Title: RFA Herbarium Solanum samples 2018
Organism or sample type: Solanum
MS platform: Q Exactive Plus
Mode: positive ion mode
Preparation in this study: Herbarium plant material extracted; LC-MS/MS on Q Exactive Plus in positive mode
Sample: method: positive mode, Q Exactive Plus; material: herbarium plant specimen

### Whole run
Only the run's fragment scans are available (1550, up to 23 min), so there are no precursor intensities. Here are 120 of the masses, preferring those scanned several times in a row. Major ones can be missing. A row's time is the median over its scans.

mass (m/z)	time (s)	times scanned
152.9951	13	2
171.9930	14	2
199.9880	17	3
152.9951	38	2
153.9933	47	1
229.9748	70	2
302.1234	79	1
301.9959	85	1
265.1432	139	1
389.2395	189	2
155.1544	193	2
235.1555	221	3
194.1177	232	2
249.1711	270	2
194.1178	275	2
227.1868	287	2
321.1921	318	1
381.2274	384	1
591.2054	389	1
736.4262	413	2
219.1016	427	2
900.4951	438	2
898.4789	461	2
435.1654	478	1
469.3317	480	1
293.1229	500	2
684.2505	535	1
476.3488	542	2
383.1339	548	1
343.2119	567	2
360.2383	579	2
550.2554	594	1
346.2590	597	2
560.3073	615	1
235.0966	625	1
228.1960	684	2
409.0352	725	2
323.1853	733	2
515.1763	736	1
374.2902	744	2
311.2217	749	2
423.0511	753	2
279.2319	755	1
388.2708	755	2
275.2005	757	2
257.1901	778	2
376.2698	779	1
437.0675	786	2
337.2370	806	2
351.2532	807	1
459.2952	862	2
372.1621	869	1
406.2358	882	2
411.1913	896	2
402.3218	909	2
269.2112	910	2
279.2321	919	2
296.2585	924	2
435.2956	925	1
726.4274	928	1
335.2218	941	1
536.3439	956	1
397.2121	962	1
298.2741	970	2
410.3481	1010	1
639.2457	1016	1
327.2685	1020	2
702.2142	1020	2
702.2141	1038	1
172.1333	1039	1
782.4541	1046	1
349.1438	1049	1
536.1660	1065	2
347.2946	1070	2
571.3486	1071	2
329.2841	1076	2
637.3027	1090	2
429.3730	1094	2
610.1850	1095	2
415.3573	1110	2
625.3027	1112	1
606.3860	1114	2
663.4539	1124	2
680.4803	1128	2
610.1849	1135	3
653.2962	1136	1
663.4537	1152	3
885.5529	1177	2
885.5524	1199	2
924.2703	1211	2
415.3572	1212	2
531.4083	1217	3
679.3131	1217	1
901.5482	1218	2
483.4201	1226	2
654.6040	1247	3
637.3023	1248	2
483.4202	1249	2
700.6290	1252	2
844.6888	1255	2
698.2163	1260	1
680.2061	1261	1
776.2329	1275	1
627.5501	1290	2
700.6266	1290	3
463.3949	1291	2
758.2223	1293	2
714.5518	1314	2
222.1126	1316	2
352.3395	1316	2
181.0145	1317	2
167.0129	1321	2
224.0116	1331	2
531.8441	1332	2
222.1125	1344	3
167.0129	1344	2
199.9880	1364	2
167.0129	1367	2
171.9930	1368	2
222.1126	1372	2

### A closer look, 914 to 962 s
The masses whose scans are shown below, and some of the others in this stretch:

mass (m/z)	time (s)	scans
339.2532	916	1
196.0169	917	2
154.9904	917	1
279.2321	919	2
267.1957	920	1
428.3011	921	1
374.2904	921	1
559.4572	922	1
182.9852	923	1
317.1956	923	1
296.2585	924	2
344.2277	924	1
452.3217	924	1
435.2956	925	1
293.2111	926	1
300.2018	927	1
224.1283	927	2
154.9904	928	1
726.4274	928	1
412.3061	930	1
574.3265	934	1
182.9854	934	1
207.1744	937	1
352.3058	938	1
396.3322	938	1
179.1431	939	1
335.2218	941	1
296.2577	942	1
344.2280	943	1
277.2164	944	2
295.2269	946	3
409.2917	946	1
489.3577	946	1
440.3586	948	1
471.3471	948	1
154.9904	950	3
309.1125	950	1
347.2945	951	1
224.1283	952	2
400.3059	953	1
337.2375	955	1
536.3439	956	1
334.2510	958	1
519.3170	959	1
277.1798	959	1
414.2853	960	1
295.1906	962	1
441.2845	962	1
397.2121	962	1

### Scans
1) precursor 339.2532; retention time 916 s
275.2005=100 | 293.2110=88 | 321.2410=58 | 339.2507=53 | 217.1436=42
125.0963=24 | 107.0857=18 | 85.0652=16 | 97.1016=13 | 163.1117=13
Precursor loses C2H6O to 293.2110. Small ions: 163.1117 C11H15O+, 125.0963 C8H13O+, 107.0857 C8H11+, 97.1016 C7H13+, 85.0652 C5H9O+. No formula scored well. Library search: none.

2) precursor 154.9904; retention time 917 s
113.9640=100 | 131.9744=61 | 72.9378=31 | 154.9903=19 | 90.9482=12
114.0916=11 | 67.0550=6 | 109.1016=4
Likely inorganic or metal-containing ion. Estimated probability 0.80.

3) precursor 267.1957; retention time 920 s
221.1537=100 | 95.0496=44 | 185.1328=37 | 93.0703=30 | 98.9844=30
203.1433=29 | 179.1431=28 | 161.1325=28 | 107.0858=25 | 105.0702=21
Ion formula C16H27O3+; adduct and structure open. Estimated probability 0.99.
Peaks:
221.1537: C14H21O2+ (C2H6O lost)
203.1433: C14H19O+
185.1328: C14H17+
179.1431: C12H19O+ (C4H8O2 lost)
161.1325: C12H17+
107.0858: C8H11+
105.0702: C8H9+
95.0496: C6H7O+
93.0703: C7H9+

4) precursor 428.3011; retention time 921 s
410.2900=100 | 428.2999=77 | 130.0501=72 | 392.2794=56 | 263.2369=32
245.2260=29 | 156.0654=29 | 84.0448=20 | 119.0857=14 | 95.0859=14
Ion formula C23H42NO6+; adduct and structure open. Estimated probability 0.99.
Peaks:
428.2999: C23H42NO6+ precursor
410.2900: C23H40NO5+ (H2O lost)
392.2794: C23H38NO4+ (2 H2O lost)
263.2369: C18H31O+
245.2260: C18H29+
156.0654: C7H10NO3+
130.0501: C5H8NO3+
119.0857: C9H11+
95.0859: C7H11+
84.0448: C4H6NO+

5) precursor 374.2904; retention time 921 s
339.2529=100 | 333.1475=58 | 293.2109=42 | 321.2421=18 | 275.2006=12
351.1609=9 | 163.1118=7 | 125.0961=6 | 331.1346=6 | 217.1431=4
Ion formula probably C20H40NO5+. Estimated probability 0.55.
Peaks:
339.2529: C20H35O4+ (H2O + NH3 lost)
321.2421: C20H33O3+ (2 H2O + NH3 lost)
293.2109: C18H29O3+
275.2006: C18H27O2+
163.1118: C11H15O+
125.0961: C8H13O+

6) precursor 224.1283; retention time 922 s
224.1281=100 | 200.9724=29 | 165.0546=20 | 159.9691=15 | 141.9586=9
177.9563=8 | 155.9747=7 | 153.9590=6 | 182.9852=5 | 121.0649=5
Ion formula probably C12H18NO3+.

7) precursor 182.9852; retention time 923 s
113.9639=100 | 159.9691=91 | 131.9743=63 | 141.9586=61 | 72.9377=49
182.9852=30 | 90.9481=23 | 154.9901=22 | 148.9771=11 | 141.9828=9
Likely inorganic or metal-containing ion. Estimated probability 0.80.

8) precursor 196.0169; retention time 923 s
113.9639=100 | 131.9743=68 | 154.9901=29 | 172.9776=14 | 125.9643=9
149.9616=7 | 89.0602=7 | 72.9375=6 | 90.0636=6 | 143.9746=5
Likely inorganic or metal-containing ion. Estimated probability 0.80.

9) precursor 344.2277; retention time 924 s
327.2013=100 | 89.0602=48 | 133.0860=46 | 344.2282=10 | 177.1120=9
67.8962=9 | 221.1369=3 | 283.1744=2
C14H30O8, seen as [M+NH4]+; assigned to heptaethylene glycol, OCCOCCOCCOCCOCCOCCOCCO. Estimated probability 0.93. Class: Organooxygen compounds.
Chance of each structure for C14H30O8 [M+NH4]+:
heptaethylene glycol, OCCOCCOCCOCCOCCOCCOCCO: 0.93
other: 0.07
Peaks:
344.2282: C14H34NO8+ precursor
327.2013: C14H31O8+ (NH3 lost)
177.1120: C8H17O4+ (piece *CCOCCOCCOCCO)
133.0860: C6H13O3+ (piece *CCOCCOCCO)
89.0602: C4H9O2+ (piece *CCOCCO)

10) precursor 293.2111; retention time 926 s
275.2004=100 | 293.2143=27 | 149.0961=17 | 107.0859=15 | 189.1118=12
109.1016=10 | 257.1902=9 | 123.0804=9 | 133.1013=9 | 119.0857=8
Ion formula C18H29O3+; adduct and structure open. Estimated probability 0.99.
Peaks:
293.2143: C18H29O3+ precursor
275.2004: C18H27O2+ (H2O lost)
257.1902: C18H25O+ (2 H2O lost)
149.0961: C10H13O+
133.1013: C10H13+
123.0804: C8H11O+
119.0857: C9H11+
109.1016: C8H13+
107.0859: C8H11+

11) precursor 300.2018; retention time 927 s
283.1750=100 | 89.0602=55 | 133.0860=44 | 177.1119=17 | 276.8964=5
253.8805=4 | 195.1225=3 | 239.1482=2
C12H26O7, seen as [M+NH4]+; assigned to Hexaethylene glycol, OCCOCCOCCOCCOCCOCCO. Estimated probability 0.93. Class: Organooxygen compounds.
Chance of each structure for C12H26O7 [M+NH4]+:
Hexaethylene glycol, OCCOCCOCCOCCOCCOCCO: 0.93
other: 0.07
Peaks:
283.1750: C12H27O7+ (NH3 lost)
133.0860: C6H13O3+ (piece *CCOCCOCCO)
89.0602: C4H9O2+ (piece *CCOCCO)

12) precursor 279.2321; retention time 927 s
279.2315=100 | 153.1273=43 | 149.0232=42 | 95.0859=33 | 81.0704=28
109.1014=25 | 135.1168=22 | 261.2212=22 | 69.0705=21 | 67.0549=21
Ion formula C18H31O2+; adduct and structure open. Estimated probability 1.00. Class: Fatty Acyls.
Peaks:
279.2315: C18H31O2+ precursor
261.2212: C18H29O+ (H2O lost)
153.1273: C10H17O+
135.1168: C10H15+
109.1014: C8H13+
95.0859: C7H11+
81.0704: C6H9+
69.0705: C5H9+
67.0549: C5H7+

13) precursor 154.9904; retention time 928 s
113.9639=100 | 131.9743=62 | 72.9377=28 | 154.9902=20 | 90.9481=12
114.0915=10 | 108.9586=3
Likely inorganic or metal-containing ion. Estimated probability 0.80.

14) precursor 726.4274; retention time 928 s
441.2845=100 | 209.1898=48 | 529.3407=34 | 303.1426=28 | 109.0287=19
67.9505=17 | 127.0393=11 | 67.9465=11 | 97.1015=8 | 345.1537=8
Small ions: 127.0393 C6H7O3+, 109.0287 C6H5O2+, 97.1015 C7H13+. No formula scored well. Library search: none.

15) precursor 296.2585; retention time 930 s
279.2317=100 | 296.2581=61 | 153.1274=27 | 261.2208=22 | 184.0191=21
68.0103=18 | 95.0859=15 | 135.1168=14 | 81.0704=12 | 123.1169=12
Ion formula C18H34NO2+; adduct and structure open. Estimated probability 1.00.
Peaks:
296.2581: C18H34NO2+ precursor
279.2317: C18H31O2+ (NH3 lost)
261.2208: C18H29O+ (H2O + NH3 lost)
153.1274: C10H17O+
135.1168: C10H15+
123.1169: C9H15+
95.0859: C7H11+
81.0704: C6H9+

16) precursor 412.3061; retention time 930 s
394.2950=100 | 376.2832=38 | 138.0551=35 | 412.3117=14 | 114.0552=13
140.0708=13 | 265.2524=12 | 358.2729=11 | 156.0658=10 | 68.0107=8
Ion formula C23H42NO5+; adduct and structure open. Estimated probability 0.99.
Peaks:
394.2950: C23H40NO4+ (H2O lost)
265.2524: C18H33O+
156.0658: C7H10NO3+
140.0708: C7H10NO2+
138.0551: C7H8NO2+
114.0552: C5H8NO2+

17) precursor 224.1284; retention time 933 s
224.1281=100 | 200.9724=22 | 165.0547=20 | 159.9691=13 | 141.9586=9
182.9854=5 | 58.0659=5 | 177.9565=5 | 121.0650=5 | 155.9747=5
Ion formula probably C12H18NO3+.

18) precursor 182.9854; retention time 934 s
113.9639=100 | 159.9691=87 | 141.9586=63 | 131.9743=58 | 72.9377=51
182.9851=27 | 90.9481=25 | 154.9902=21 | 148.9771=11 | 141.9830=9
Likely inorganic or metal-containing ion. Estimated probability 0.80.

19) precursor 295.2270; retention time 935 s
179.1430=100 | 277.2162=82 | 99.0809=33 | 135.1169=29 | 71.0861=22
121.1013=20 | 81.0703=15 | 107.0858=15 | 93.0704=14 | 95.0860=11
C18H31O3+; most likely C18H30O3 as [M+H]+. No structure assigned. Estimated probability 0.92.
Peaks:
277.2162: C18H29O2+ (H2O lost)
179.1430: C12H19O+
135.1169: C10H15+
121.1013: C9H13+
107.0858: C8H11+
99.0809: C6H11O+
95.0860: C7H11+
93.0704: C7H9+
81.0703: C6H9+
71.0861: C5H11+

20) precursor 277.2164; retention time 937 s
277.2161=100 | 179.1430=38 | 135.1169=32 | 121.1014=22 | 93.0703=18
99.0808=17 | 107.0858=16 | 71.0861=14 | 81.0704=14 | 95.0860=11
Ion formula C18H29O2+; adduct and structure open. Estimated probability 1.00.
Peaks:
277.2161: C18H29O2+ precursor
179.1430: C12H19O+ (C6H10O lost)
135.1169: C10H15+
121.1014: C9H13+
107.0858: C8H11+
99.0808: C6H11O+
95.0860: C7H11+
93.0703: C7H9+
81.0704: C6H9+
71.0861: C5H11+

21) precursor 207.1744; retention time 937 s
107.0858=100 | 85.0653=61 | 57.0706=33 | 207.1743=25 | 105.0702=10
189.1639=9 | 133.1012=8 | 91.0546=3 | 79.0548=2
Ion formula C14H23O+; adduct and structure open. Estimated probability 1.00.
Peaks:
207.1743: C14H23O+ precursor
189.1639: C14H21+ (H2O lost)
133.1012: C10H13+ (C4H10O lost)
107.0858: C8H11+
105.0702: C8H9+
85.0653: C5H9O+
57.0706: C4H9+

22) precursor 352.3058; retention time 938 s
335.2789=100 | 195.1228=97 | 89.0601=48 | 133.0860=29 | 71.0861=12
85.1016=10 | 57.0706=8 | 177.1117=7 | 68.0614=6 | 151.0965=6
C18H42NO5+; most likely C18H38O5 as [M+NH4]+. No structure assigned. Estimated probability 0.96.
Chance of each structure for C18H38O5 [M+NH4]+:
2-[2-[2-(2-decoxyethoxy)ethoxy]ethoxy]ethanol, CCCCCCCCCCOCCOCCOCCOCCO: 0.37
2-[2-[2-[2-(8-methylnonoxy)ethoxy]ethoxy]ethoxy]ethanol, CC(C)CCCCCCCOCCOCCOCCOCCO: 0.05
other: 0.58
Peaks:
335.2789: C18H39O5+ (NH3 lost)
195.1228: C8H19O5+
151.0965: C6H15O4+
85.1016: C6H13+
71.0861: C5H11+
57.0706: C4H9+

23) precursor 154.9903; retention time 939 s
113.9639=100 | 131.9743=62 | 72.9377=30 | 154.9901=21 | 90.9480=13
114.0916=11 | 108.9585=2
Likely inorganic or metal-containing ion. Estimated probability 0.80.

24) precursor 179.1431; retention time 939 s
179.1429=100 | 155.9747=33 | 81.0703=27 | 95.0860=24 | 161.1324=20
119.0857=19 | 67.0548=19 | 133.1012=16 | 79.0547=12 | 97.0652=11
Ion formula C12H19O+; adduct and structure open. Estimated probability 0.99.
Peaks:
179.1429: C12H19O+ precursor
161.1324: C12H17+ (H2O lost)
133.1012: C10H13+ (C2H6O lost)
119.0857: C9H11+ (C3H8O lost)
97.0652: C6H9O+ (C6H10 lost)
95.0860: C7H11+ (C5H8O lost)
81.0703: C6H9+ (C6H10O lost)
79.0547: C6H7+
67.0548: C5H7+

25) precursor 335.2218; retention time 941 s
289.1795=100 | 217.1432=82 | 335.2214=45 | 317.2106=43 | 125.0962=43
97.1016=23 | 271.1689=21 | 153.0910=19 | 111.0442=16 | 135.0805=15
Ion formula C20H31O4+; adduct and structure open. Estimated probability 0.99.
Peaks:
335.2214: C20H31O4+ precursor
317.2106: C20H29O3+ (H2O lost)
289.1795: C18H25O3+ (C2H6O lost)
271.1689: C18H23O2+
217.1432: C11H21O4+
153.0910: C9H13O2+
135.0805: C9H11O+
125.0962: C8H13O+
111.0442: C6H7O2+
97.1016: C7H13+

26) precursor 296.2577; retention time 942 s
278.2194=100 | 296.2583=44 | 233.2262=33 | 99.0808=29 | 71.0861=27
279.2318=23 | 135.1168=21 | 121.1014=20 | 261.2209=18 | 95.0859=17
Ion formula probably C18H34NO2+. A better scan would help confirm this. Estimated probability 0.75.
Peaks:
296.2583: C18H34NO2+ precursor
279.2318: C18H31O2+ (NH3 lost)
261.2209: C18H29O+ (H2O + NH3 lost)
233.2262: C17H29+ (CH5NO2 lost)
135.1168: C10H15+
121.1014: C9H13+
99.0808: C6H11O+
95.0859: C7H11+
71.0861: C5H11+

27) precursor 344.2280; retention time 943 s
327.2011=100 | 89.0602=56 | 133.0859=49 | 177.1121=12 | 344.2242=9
C14H30O8, seen as [M+NH4]+; assigned to heptaethylene glycol, OCCOCCOCCOCCOCCOCCOCCO. Estimated probability 0.94. Class: Organooxygen compounds.
Chance of each structure for C14H30O8 [M+NH4]+:
heptaethylene glycol, OCCOCCOCCOCCOCCOCCOCCO: 0.94
other: 0.06
Peaks:
344.2242: C14H34NO8+ precursor
327.2011: C14H31O8+ (NH3 lost)
177.1121: C8H17O4+ (piece *CCOCCOCCOCCO)
133.0859: C6H13O3+ (piece *CCOCCOCCO)
89.0602: C4H9O2+ (piece *CCOCCO)

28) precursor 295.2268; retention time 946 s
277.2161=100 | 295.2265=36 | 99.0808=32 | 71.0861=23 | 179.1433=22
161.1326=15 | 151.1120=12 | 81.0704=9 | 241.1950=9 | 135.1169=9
C18H31O3+; most likely C18H30O3 as [M+H]+. No structure assigned. Estimated probability 0.90.
Peaks:
295.2265: C18H31O3+ precursor
277.2161: C18H29O2+ (H2O lost)
241.1950: C18H25+ (3 H2O lost)
179.1433: C12H19O+
161.1326: C12H17+
151.1120: C10H15O+
135.1169: C10H15+
99.0808: C6H11O+
81.0704: C6H9+
71.0861: C5H11+

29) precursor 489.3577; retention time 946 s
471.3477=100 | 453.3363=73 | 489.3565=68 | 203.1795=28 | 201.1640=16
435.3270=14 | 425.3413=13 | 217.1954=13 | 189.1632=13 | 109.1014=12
Ion formula C30H49O5+; adduct and structure open. Estimated probability 0.99.
Chance of each structure:
C=C(C)C1CCC2(C)C(O)CC3(C)C(CCC4C(C)(CC(=O)O)C(C(C)(C)C(=O)O)CCC43C)C12 as [M+H]+: 0.06
CC1(C)CCCC(C)(C2CCC3(C)C2C(O)CC2C(C)(CC(=O)O)C(C(C)(C)C(=O)O)CCC23C)O1 as [M+H-H2O]+: 0.03
CC1(C)CCC23CCC4(C)C(CCC5C(C)(CC(=O)O)C(C(C)(C)C(=O)O)CCC54C)C2C1OC3 as [M+H]+: 0.03
other: 0.88
Peaks:
489.3565: C30H49O5+ precursor
471.3477: C30H47O4+ (H2O lost)
453.3363: C30H45O3+ (2 H2O lost)
435.3270: C30H43O2+ (3 H2O lost)
425.3413: C29H45O2+ (CH2O2 + H2O lost)
217.1954: C16H25+
203.1795: C15H23+
201.1640: C15H21+
189.1632: C14H21+
109.1014: C8H13+

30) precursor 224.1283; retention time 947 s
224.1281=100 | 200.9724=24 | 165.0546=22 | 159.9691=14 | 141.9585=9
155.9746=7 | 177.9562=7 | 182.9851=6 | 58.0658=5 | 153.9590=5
Ion formula probably C12H18NO3+.

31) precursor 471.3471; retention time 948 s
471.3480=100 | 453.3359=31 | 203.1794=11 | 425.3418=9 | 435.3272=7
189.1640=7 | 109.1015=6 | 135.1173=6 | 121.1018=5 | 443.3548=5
Ion formula C30H47O4+; adduct and structure open. Estimated probability 0.99.
Peaks:
471.3480: C30H47O4+ precursor
453.3359: C30H45O3+ (H2O lost)
435.3272: C30H43O2+ (2 H2O lost)
425.3418: C29H45O2+ (CH2O2 lost)
203.1794: C15H23+
189.1640: C14H21+
135.1173: C10H15+
121.1018: C9H13+
109.1015: C8H13+

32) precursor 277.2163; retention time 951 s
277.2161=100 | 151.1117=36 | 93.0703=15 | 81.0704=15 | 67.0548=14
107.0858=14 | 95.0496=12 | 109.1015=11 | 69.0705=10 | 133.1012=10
A weak lead: FA 18:3;O, C18H30O3, [M+H-H2O]+. Estimated probability 0.55.
Peaks:
277.2161: C18H29O2+ precursor
151.1117: C10H15O+
133.1012: C10H13+
109.1015: C8H13+
107.0858: C8H11+
95.0496: C6H7O+
93.0703: C7H9+
81.0704: C6H9+
69.0705: C5H9+
67.0548: C5H7+

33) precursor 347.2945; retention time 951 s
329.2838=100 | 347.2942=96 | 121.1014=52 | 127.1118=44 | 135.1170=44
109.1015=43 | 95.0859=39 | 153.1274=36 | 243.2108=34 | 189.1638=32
Ion formula C23H39O2+; adduct and structure open. Estimated probability 0.99.
Peaks:
347.2942: C23H39O2+ precursor
329.2838: C23H37O+ (H2O lost)
243.2108: C18H27+
189.1638: C14H21+
153.1274: C10H17O+
135.1170: C10H15+
127.1118: C8H15O+
121.1014: C9H13+
109.1015: C8H13+
95.0859: C7H11+

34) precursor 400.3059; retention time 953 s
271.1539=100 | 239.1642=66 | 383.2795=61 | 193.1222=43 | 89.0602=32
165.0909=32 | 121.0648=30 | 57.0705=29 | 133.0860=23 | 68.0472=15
Ion formula C22H42NO5+; adduct and structure open. Estimated probability 0.99.
Peaks:
383.2795: C22H39O5+ (NH3 lost)
271.1539: C14H23O5+
239.1642: C14H23O3+
193.1222: C12H17O2+
165.0909: C10H13O2+
121.0648: C8H9O+
57.0705: C4H9+

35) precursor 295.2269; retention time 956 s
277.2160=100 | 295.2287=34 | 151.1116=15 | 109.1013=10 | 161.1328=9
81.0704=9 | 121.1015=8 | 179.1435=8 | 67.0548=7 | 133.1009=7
A weak lead: FA 18:3;O, C18H30O3, [M+H]+. Estimated probability 0.68.
Peaks:
295.2287: C18H31O3+ precursor
277.2160: C18H29O2+ (H2O lost)
179.1435: C12H19O+
161.1328: C12H17+
151.1116: C10H15O+
133.1009: C10H13+
121.1015: C9H13+
109.1013: C8H13+
81.0704: C6H9+
67.0548: C5H7+

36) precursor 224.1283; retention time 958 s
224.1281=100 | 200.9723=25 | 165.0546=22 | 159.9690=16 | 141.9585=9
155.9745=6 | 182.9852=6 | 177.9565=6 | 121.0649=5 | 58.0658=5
Ion formula probably C12H18NO3+.

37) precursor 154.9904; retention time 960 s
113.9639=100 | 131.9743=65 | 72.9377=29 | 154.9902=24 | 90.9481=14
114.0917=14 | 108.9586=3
Likely inorganic or metal-containing ion. Estimated probability 0.80.

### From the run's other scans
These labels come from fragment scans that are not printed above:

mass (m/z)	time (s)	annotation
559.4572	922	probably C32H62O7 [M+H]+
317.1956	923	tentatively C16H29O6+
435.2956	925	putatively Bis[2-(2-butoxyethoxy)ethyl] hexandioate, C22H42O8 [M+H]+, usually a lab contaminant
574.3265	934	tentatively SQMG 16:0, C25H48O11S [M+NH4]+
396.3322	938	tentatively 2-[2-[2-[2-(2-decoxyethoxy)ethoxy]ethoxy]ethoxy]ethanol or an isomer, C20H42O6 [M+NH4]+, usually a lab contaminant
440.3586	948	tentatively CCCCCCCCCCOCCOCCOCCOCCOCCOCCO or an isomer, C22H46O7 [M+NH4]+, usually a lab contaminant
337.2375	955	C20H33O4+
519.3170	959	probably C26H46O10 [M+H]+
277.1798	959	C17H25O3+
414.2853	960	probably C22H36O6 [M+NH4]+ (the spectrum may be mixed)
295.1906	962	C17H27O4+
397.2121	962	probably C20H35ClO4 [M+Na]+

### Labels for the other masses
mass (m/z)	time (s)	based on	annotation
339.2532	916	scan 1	not assigned
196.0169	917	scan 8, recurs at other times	probably an inorganic or metal-containing ion (perhaps background, or a peak's tail)
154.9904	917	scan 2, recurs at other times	probably an inorganic or metal-containing ion (perhaps background, or a peak's tail)
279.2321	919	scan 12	C18H31O2+
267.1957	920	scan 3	C16H27O3+
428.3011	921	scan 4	C23H42NO6+
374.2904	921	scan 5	tentatively C20H40NO5+
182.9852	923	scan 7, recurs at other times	probably an inorganic or metal-containing ion (perhaps background, or a peak's tail)
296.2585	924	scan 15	C18H34NO2+
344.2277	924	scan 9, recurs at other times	heptaethylene glycol, C14H30O8 [M+NH4]+, usually a lab contaminant (perhaps background, or a peak's tail)
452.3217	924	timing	probably [M+NH4]+ of the molecule that gives 435.2956 (putatively Bis[2-(2-butoxyethoxy)ethyl] hexandioate), usually a lab contaminant
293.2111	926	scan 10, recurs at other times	C18H29O3+ (perhaps background, or a peak's tail)
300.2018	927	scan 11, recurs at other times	Hexaethylene glycol, C12H26O7 [M+NH4]+, usually a lab contaminant (perhaps background, or a peak's tail)
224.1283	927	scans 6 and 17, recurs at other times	tentatively C12H18NO3+ (perhaps background, or a peak's tail)
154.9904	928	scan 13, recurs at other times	probably an inorganic or metal-containing ion (perhaps background, or a peak's tail)
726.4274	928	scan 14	not assigned
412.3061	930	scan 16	C23H42NO5+
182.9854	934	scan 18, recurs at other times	probably an inorganic or metal-containing ion (perhaps background, or a peak's tail)
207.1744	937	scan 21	C14H23O+
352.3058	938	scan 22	probably C18H38O5 [M+NH4]+
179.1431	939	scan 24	C12H19O+
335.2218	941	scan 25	C20H31O4+
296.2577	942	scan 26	tentatively C18H34NO2+
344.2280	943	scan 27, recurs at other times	heptaethylene glycol, C14H30O8 [M+NH4]+, usually a lab contaminant (perhaps background, or a peak's tail)
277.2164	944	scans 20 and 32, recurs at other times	tentatively FA 18:3;O, C18H30O3 [M+H-H2O]+ (perhaps background, or a peak's tail)
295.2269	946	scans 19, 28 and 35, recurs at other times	tentatively FA 18:3;O, C18H30O3 [M+H]+ (perhaps background, or a peak's tail)
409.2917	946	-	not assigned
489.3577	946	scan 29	C30H49O5+
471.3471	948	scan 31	C30H47O4+
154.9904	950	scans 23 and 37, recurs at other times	probably an inorganic or metal-containing ion (perhaps background, or a peak's tail)
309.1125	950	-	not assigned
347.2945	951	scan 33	C23H39O2+
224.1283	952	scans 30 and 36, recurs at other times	tentatively C12H18NO3+ (perhaps background, or a peak's tail)
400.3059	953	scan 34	C22H42NO5+
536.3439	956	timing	probably [M+NH4]+ of the molecule that gives 519.3170 (C26H46O10)
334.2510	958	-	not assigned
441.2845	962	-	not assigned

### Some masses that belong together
- At 925 s, 2 masses probably come from one molecule, putatively Bis[2-(2-butoxyethoxy)ethyl] hexandioate (C22H42O8), usually a lab contaminant: 435.2956 [M+H]+ and 452.3217 [M+NH4]+.
- At 959 s, 2 masses probably come from one molecule, C26H46O10: 519.3170 [M+H]+ and 536.3439 [M+NH4]+.